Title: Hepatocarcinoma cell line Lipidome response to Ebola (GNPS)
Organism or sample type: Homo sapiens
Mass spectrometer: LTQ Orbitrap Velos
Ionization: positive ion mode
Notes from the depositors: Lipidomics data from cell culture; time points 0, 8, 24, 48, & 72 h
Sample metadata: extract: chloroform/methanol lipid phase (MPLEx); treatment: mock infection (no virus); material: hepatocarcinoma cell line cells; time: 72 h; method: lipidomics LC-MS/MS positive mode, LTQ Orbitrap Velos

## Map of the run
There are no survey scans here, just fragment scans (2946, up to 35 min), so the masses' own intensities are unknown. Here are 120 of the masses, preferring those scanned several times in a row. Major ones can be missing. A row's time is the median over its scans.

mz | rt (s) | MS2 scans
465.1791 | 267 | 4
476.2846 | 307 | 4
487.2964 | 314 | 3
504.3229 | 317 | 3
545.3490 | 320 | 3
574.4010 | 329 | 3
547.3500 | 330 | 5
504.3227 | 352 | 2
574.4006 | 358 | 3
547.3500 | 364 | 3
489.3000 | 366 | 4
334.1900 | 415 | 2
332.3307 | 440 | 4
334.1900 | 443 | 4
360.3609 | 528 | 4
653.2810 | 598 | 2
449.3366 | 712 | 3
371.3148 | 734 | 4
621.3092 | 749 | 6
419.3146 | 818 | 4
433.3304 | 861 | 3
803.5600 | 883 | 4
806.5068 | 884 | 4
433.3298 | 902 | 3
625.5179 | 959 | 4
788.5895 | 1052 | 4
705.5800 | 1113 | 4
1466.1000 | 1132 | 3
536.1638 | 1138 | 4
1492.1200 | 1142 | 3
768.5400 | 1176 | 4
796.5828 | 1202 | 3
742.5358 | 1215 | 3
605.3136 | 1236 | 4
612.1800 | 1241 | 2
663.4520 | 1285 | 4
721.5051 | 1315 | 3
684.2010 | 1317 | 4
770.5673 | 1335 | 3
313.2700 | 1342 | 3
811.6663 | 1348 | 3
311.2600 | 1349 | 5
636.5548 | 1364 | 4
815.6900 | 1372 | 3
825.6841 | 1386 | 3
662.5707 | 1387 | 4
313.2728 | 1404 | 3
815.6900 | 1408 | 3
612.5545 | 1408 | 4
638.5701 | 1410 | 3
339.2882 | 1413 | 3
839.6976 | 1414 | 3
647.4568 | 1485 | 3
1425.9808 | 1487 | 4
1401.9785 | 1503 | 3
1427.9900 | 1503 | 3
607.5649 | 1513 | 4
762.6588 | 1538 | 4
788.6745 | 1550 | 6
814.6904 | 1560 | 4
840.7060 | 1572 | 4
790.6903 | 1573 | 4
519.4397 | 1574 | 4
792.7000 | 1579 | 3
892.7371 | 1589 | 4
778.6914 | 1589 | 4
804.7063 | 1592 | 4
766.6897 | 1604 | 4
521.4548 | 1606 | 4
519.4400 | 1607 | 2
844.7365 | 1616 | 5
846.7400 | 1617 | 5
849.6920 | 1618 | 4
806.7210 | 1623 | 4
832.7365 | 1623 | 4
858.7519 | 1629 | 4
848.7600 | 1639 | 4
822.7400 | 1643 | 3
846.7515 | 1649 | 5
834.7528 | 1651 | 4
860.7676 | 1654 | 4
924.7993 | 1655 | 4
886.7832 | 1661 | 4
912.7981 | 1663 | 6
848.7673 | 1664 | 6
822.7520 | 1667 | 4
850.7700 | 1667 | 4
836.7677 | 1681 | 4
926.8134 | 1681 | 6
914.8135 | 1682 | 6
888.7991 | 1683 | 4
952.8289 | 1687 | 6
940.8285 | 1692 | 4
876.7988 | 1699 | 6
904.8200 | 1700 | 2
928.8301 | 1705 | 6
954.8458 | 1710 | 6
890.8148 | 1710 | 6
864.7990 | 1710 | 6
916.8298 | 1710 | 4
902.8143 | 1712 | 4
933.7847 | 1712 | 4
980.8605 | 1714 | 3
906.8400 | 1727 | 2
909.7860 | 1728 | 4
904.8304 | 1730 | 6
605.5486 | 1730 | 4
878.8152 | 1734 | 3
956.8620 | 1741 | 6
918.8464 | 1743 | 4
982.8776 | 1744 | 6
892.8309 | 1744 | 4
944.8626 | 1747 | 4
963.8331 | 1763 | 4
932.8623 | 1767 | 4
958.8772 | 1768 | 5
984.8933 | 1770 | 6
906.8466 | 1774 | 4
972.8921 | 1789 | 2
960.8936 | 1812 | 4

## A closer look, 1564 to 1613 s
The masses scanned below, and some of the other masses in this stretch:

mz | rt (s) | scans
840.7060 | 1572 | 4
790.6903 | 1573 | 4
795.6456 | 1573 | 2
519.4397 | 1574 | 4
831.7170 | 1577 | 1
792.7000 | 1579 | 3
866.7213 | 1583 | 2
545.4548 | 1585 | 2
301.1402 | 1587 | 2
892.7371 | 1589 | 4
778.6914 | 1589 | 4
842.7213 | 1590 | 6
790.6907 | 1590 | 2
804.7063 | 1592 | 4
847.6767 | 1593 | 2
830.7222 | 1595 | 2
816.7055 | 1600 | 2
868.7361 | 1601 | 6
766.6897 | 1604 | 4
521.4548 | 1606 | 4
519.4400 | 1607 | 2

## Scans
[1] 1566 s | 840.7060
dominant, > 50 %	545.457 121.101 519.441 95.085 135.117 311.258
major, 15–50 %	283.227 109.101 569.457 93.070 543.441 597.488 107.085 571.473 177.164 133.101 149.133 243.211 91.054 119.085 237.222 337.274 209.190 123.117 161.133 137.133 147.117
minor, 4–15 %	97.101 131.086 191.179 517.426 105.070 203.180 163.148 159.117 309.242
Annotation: triacylglycerol; TG 50:6; C53H90O6; [M+NH4]+. Only the total of carbons and double bonds is known.
Assigned peaks:
- 91.054 = C7H7+
- 93.070 = C7H9+
- 95.085 = C7H11+
- 97.101 = C7H13+
- 105.070 = C8H9+
- 107.085 = C8H11+
- 109.101 = C8H13+
- 119.085 = C9H11+
- 121.101 = C9H13+
- 123.117 = C9H15+
- 131.086 = C10H11+
- 133.101 = C10H13+
- 135.117 = C10H15+
- 137.133 = C10H17+
- 147.117 = C11H15+
- 149.133 = C11H17+
- 159.117 = C12H15+
- 161.133 = C12H17+
- 163.148 = C12H19+
- 177.164 = C13H21+
- 191.179 = C14H23+
- 203.180 = C15H23+
- 209.190 = C14H25O+
- 237.222 = C16H29O+
- 243.211 = C18H27+
- 283.227 = C17H31O3+
- 309.242 = C19H33O3+
- 311.258 = C19H35O3+
- 337.274 = C21H37O3+
- 517.426 = C33H57O4+
- 519.441 = C33H59O4+
- 543.441 = C35H59O4+
- 545.457 = C35H61O4+
- 569.457 = C37H61O4+
- 571.473 = C37H63O4+
- 597.488 = C39H65O4+

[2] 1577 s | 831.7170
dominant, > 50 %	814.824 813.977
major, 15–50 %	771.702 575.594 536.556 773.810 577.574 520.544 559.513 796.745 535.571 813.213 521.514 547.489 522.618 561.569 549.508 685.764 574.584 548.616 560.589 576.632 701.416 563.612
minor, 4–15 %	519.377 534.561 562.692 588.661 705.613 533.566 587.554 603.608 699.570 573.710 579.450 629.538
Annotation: Ion formula probably C51H95N2O6+. This ion alone may not settle the call.

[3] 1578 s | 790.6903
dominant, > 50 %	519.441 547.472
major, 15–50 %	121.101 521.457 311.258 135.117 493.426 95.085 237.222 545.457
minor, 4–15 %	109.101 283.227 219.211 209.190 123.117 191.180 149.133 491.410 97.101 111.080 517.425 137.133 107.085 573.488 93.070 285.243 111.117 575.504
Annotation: [M+NH4]+ of TG 46:3, C49H88O6 (rule-based lipid annotation). Sum composition; the individual chains are not resolved.
Assigned peaks:
- 93.070 = C7H9+
- 95.085 = C7H11+
- 97.101 = C7H13+
- 107.085 = C8H11+
- 109.101 = C8H13+
- 111.080 = C7H11O+
- 111.117 = C8H15+
- 121.101 = C9H13+
- 123.117 = C9H15+
- 135.117 = C10H15+
- 137.133 = C10H17+
- 149.133 = C11H17+
- 191.180 = C14H23+
- 209.190 = C14H25O+
- 219.211 = C16H27+
- 237.222 = C16H29O+
- 283.227 = C17H31O3+
- 285.243 = C17H33O3+
- 311.258 = C19H35O3+
- 491.410 = C31H55O4+
- 493.426 = C31H57O4+
- 517.425 = C33H57O4+
- 519.441 = C33H59O4+
- 521.457 = C33H61O4+
- 545.457 = C35H61O4+
- 547.472 = C35H63O4+
- 573.488 = C37H65O4+
- 575.504 = C37H67O4+

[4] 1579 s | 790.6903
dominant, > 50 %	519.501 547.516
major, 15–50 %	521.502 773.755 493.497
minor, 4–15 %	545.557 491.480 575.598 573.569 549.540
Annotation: Ion formula probably C49H92NO6+. This scan alone may not settle the call. Confidence 0.78.
Assigned peaks:
- 491.480 = C33H63O2+
- 493.497 = C33H65O2+

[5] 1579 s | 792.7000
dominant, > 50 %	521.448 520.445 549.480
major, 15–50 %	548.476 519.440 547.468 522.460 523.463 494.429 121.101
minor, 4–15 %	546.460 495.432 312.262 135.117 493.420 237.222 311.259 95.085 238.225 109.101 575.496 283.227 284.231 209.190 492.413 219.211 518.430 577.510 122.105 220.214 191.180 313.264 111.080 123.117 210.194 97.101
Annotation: Small ions: 135.117 C10H15+, 123.117 C9H15+, 121.101 C9H13+, 111.080 C7H11O+, 109.101 C8H13+, 95.085 C7H11+.

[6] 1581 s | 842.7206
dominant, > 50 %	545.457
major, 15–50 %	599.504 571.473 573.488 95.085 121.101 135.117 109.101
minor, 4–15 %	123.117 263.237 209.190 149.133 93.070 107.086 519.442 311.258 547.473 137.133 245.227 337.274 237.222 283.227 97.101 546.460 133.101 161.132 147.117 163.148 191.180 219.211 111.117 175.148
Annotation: Level 3: TG 50:5 | C53H92O6 | [M+NH4]+.
Assigned peaks:
- 93.070 = C7H9+
- 95.085 = C7H11+
- 97.101 = C7H13+
- 107.086 = C8H11+
- 109.101 = C8H13+
- 111.117 = C8H15+
- 121.101 = C9H13+
- 123.117 = C9H15+
- 133.101 = C10H13+
- 135.117 = C10H15+
- 137.133 = C10H17+
- 147.117 = C11H15+
- 149.133 = C11H17+
- 161.132 = C12H17+
- 163.148 = C12H19+
- 175.148 = C13H19+
- 191.180 = C14H23+
- 209.190 = C14H25O+
- 219.211 = C16H27+
- 237.222 = C16H29O+
- 245.227 = C18H29+
- 263.237 = C18H31O+
- 283.227 = C17H31O3+
- 311.258 = C19H35O3+
- 337.274 = C21H37O3+
- 519.442 = C33H59O4+
- 545.457 = C35H61O4+
- 547.473 = C35H63O4+
- 571.473 = C37H63O4+
- 573.488 = C37H65O4+
- 599.504 = C39H67O4+

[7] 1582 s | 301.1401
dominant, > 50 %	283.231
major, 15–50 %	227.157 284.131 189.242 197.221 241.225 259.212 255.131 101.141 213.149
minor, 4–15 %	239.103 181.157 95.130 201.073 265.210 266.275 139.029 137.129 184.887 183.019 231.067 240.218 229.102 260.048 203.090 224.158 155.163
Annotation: Ion formula probably C16H22NaO4+. Some main peaks are unassigned, so the spectrum may be mixed.

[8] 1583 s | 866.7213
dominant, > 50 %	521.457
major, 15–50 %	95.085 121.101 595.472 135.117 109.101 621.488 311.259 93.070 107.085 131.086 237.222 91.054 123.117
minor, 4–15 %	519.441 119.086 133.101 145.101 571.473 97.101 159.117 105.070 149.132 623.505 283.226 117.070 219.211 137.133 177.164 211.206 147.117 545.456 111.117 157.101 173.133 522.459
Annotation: Level 3: TG 52:7 | C55H92O6 | [M+NH4]+.
Assigned peaks:
- 91.054 = C7H7+
- 93.070 = C7H9+
- 95.085 = C7H11+
- 97.101 = C7H13+
- 105.070 = C8H9+
- 107.085 = C8H11+
- 109.101 = C8H13+
- 111.117 = C8H15+
- 117.070 = C9H9+
- 119.086 = C9H11+
- 121.101 = C9H13+
- 123.117 = C9H15+
- 131.086 = C10H11+
- 133.101 = C10H13+
- 135.117 = C10H15+
- 137.133 = C10H17+
- 145.101 = C11H13+
- 147.117 = C11H15+
- 149.132 = C11H17+
- 157.101 = C12H13+
- 159.117 = C12H15+
- 173.133 = C13H17+
- 177.164 = C13H21+
- 211.206 = C14H27O+
- 219.211 = C16H27+
- 237.222 = C16H29O+
- 283.226 = C17H31O3+
- 311.259 = C19H35O3+
- 519.441 = C33H59O4+
- 521.457 = C33H61O4+
- 545.456 = C35H61O4+
- 571.473 = C37H63O4+
- 595.472 = C39H63O4+
- 621.488 = C41H65O4+
- 623.505 = C41H67O4+

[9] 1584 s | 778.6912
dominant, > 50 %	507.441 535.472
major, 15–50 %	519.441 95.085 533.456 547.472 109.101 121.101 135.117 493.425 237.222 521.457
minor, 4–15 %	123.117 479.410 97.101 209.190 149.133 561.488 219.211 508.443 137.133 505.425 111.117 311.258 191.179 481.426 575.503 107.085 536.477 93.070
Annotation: [M+NH4]+ of TG 45:2, C48H88O6 (rule-based lipid annotation).
Assigned peaks:
- 93.070 = C7H9+
- 95.085 = C7H11+
- 97.101 = C7H13+
- 107.085 = C8H11+
- 109.101 = C8H13+
- 111.117 = C8H15+
- 121.101 = C9H13+
- 123.117 = C9H15+
- 135.117 = C10H15+
- 137.133 = C10H17+
- 149.133 = C11H17+
- 191.179 = C14H23+
- 209.190 = C14H25O+
- 219.211 = C16H27+
- 237.222 = C16H29O+
- 311.258 = C19H35O3+
- 479.410 = C30H55O4+
- 481.426 = C30H57O4+
- 493.425 = C31H57O4+
- 505.425 = C32H57O4+
- 507.441 = C32H59O4+
- 519.441 = C33H59O4+
- 521.457 = C33H61O4+
- 533.456 = C34H61O4+
- 535.472 = C34H63O4+
- 547.472 = C35H63O4+
- 561.488 = C36H65O4+
- 575.503 = C37H67O4+

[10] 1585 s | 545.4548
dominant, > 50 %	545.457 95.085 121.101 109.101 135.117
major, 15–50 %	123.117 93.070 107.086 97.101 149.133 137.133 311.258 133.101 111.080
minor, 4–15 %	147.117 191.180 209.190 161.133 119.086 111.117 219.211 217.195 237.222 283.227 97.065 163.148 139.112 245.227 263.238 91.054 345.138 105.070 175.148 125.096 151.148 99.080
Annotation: Composition C35H61O4+; not identified further. Confidence 1.00. Class: Glycerolipids.
Assigned peaks:
- 91.054 = C7H7+
- 93.070 = C7H9+
- 95.085 = C7H11+
- 97.065 = C6H9O+
- 97.101 = C7H13+
- 99.080 = C6H11O+
- 105.070 = C8H9+
- 107.086 = C8H11+
- 109.101 = C8H13+
- 111.080 = C7H11O+
- 111.117 = C8H15+
- 119.086 = C9H11+
- 121.101 = C9H13+
- 123.117 = C9H15+
- 125.096 = C8H13O+
- 133.101 = C10H13+
- 135.117 = C10H15+
- 137.133 = C10H17+
- 139.112 = C9H15O+
- 147.117 = C11H15+
- 149.133 = C11H17+
- 151.148 = C11H19+
- 161.133 = C12H17+
- 163.148 = C12H19+
- 175.148 = C13H19+
- 191.180 = C14H23+
- 209.190 = C14H25O+
- 217.195 = C16H25+
- 219.211 = C16H27+
- 237.222 = C16H29O+
- 245.227 = C18H29+
- 263.238 = C18H31O+
- 283.227 = C17H31O3+
- 311.258 = C19H35O3+
- 545.457 = precursor

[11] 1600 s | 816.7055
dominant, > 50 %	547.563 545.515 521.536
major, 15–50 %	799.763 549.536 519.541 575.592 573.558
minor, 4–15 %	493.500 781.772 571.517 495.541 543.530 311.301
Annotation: Ion formula probably C51H94NO6+.

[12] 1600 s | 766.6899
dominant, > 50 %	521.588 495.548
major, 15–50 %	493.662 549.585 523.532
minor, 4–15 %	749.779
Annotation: Composition C47H92NO6+; not identified further. Confidence 0.96. Class: Glycerolipids. This scan alone may not settle the call.

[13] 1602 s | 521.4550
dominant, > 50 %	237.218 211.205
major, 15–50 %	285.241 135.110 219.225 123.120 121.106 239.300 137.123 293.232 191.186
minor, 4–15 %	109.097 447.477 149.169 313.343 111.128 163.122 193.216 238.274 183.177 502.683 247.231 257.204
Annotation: Ion formula probably C33H61O4+.

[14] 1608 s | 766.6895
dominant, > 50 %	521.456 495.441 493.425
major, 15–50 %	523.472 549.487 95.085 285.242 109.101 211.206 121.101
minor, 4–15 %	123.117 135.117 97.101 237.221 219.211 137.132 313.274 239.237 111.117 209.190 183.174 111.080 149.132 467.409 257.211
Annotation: triacylglycerol; TG 44:1; C47H88O6; [M+NH4]+.
Assigned peaks:
- 95.085 = C7H11+
- 97.101 = C7H13+
- 109.101 = C8H13+
- 111.080 = C7H11O+
- 111.117 = C8H15+
- 121.101 = C9H13+
- 123.117 = C9H15+
- 135.117 = C10H15+
- 137.132 = C10H17+
- 149.132 = C11H17+
- 183.174 = C12H23O+
- 209.190 = C14H25O+
- 211.206 = C14H27O+
- 219.211 = C16H27+
- 237.221 = C16H29O+
- 239.237 = C16H31O+
- 257.211 = C15H29O3+
- 285.242 = C17H33O3+
- 313.274 = C19H37O3+
- 467.409 = C29H55O4+
- 493.425 = C31H57O4+
- 495.441 = C31H59O4+
- 521.456 = C33H61O4+
- 523.472 = C33H63O4+
- 549.487 = C35H65O4+

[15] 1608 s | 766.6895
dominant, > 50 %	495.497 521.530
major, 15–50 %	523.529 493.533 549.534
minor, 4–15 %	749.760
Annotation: Ion formula probably C47H92NO6+. This scan alone may not settle the call.

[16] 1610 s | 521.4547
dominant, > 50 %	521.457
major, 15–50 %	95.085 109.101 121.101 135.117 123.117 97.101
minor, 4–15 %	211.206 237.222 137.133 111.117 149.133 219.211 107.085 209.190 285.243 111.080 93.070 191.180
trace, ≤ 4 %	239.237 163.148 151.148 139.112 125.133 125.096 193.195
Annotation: Composition C33H61O4+; not identified further. Confidence 1.00. Class: Glycerolipids.
Assigned peaks:
- 93.070 = C7H9+
- 95.085 = C7H11+
- 97.101 = C7H13+
- 107.085 = C8H11+
- 109.101 = C8H13+
- 111.080 = C7H11O+
- 111.117 = C8H15+
- 121.101 = C9H13+
- 123.117 = C9H15+
- 125.096 = C8H13O+
- 125.133 = C9H17+
- 135.117 = C10H15+
- 137.133 = C10H17+
- 139.112 = C9H15O+
- 149.133 = C11H17+
- 151.148 = C11H19+
- 163.148 = C12H19+
- 191.180 = C14H23+
- 193.195 = C14H25+
- 209.190 = C14H25O+
- 211.206 = C14H27O+
- 219.211 = C16H27+
- 237.222 = C16H29O+
- 239.237 = C16H31O+
- 285.243 = C17H33O3+
- 521.457 = precursor

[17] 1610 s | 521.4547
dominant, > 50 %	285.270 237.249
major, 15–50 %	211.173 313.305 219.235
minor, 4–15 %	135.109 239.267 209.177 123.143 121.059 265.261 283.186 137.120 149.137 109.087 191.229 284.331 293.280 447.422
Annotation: Composition C33H61O4+; not identified further. This scan alone may not settle the call. Some main peaks are unassigned, so the spectrum may be mixed.

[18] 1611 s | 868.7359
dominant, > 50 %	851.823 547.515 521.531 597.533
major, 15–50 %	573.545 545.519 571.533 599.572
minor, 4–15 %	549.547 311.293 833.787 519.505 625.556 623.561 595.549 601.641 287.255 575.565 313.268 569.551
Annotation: Ion formula probably C55H98NO6+.

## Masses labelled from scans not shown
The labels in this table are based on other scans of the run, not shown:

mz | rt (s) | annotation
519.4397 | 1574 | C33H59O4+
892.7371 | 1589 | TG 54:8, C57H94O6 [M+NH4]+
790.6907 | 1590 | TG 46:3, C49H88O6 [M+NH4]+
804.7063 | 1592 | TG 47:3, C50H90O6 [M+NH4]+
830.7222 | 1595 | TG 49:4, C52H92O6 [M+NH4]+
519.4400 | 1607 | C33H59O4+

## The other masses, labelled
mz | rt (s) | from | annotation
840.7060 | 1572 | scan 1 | TG 50:6, C53H90O6 [M+NH4]+
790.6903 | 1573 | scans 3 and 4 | TG 46:3, C49H88O6 [M+NH4]+
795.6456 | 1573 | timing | probably [M+Na]+ of the molecule that gives 790.6903 (TG 46:3)
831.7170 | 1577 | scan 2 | tentatively C51H95N2O6+
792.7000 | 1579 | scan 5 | unlabelled
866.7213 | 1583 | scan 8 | TG 52:7, C55H92O6 [M+NH4]+
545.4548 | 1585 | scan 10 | C35H61O4+
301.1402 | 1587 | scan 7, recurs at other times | tentatively C16H22NaO4+ (the spectrum may be mixed) (perhaps background, or a peak's tail)
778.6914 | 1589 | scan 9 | TG 45:2, C48H88O6 [M+NH4]+
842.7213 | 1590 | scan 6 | TG 50:5, C53H92O6 [M+NH4]+
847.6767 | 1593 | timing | probably [M+Na]+ of the molecule that gives 842.7213 (TG 50:5)
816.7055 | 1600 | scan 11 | tentatively C51H94NO6+
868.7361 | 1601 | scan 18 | tentatively C55H98NO6+
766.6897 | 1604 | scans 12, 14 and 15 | TG 44:1, C47H88O6 [M+NH4]+
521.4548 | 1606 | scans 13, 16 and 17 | tentatively C33H61O4+

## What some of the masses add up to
- At 1573 s, 2 masses probably come from one molecule, TG 46:3 (C49H88O6): 790.6903 [M+NH4]+ and 795.6456 [M+Na]+.
- At 1590 s, 2 masses probably come from one molecule, TG 50:5 (C53H92O6): 842.7213 [M+NH4]+ and 847.6767 [M+Na]+.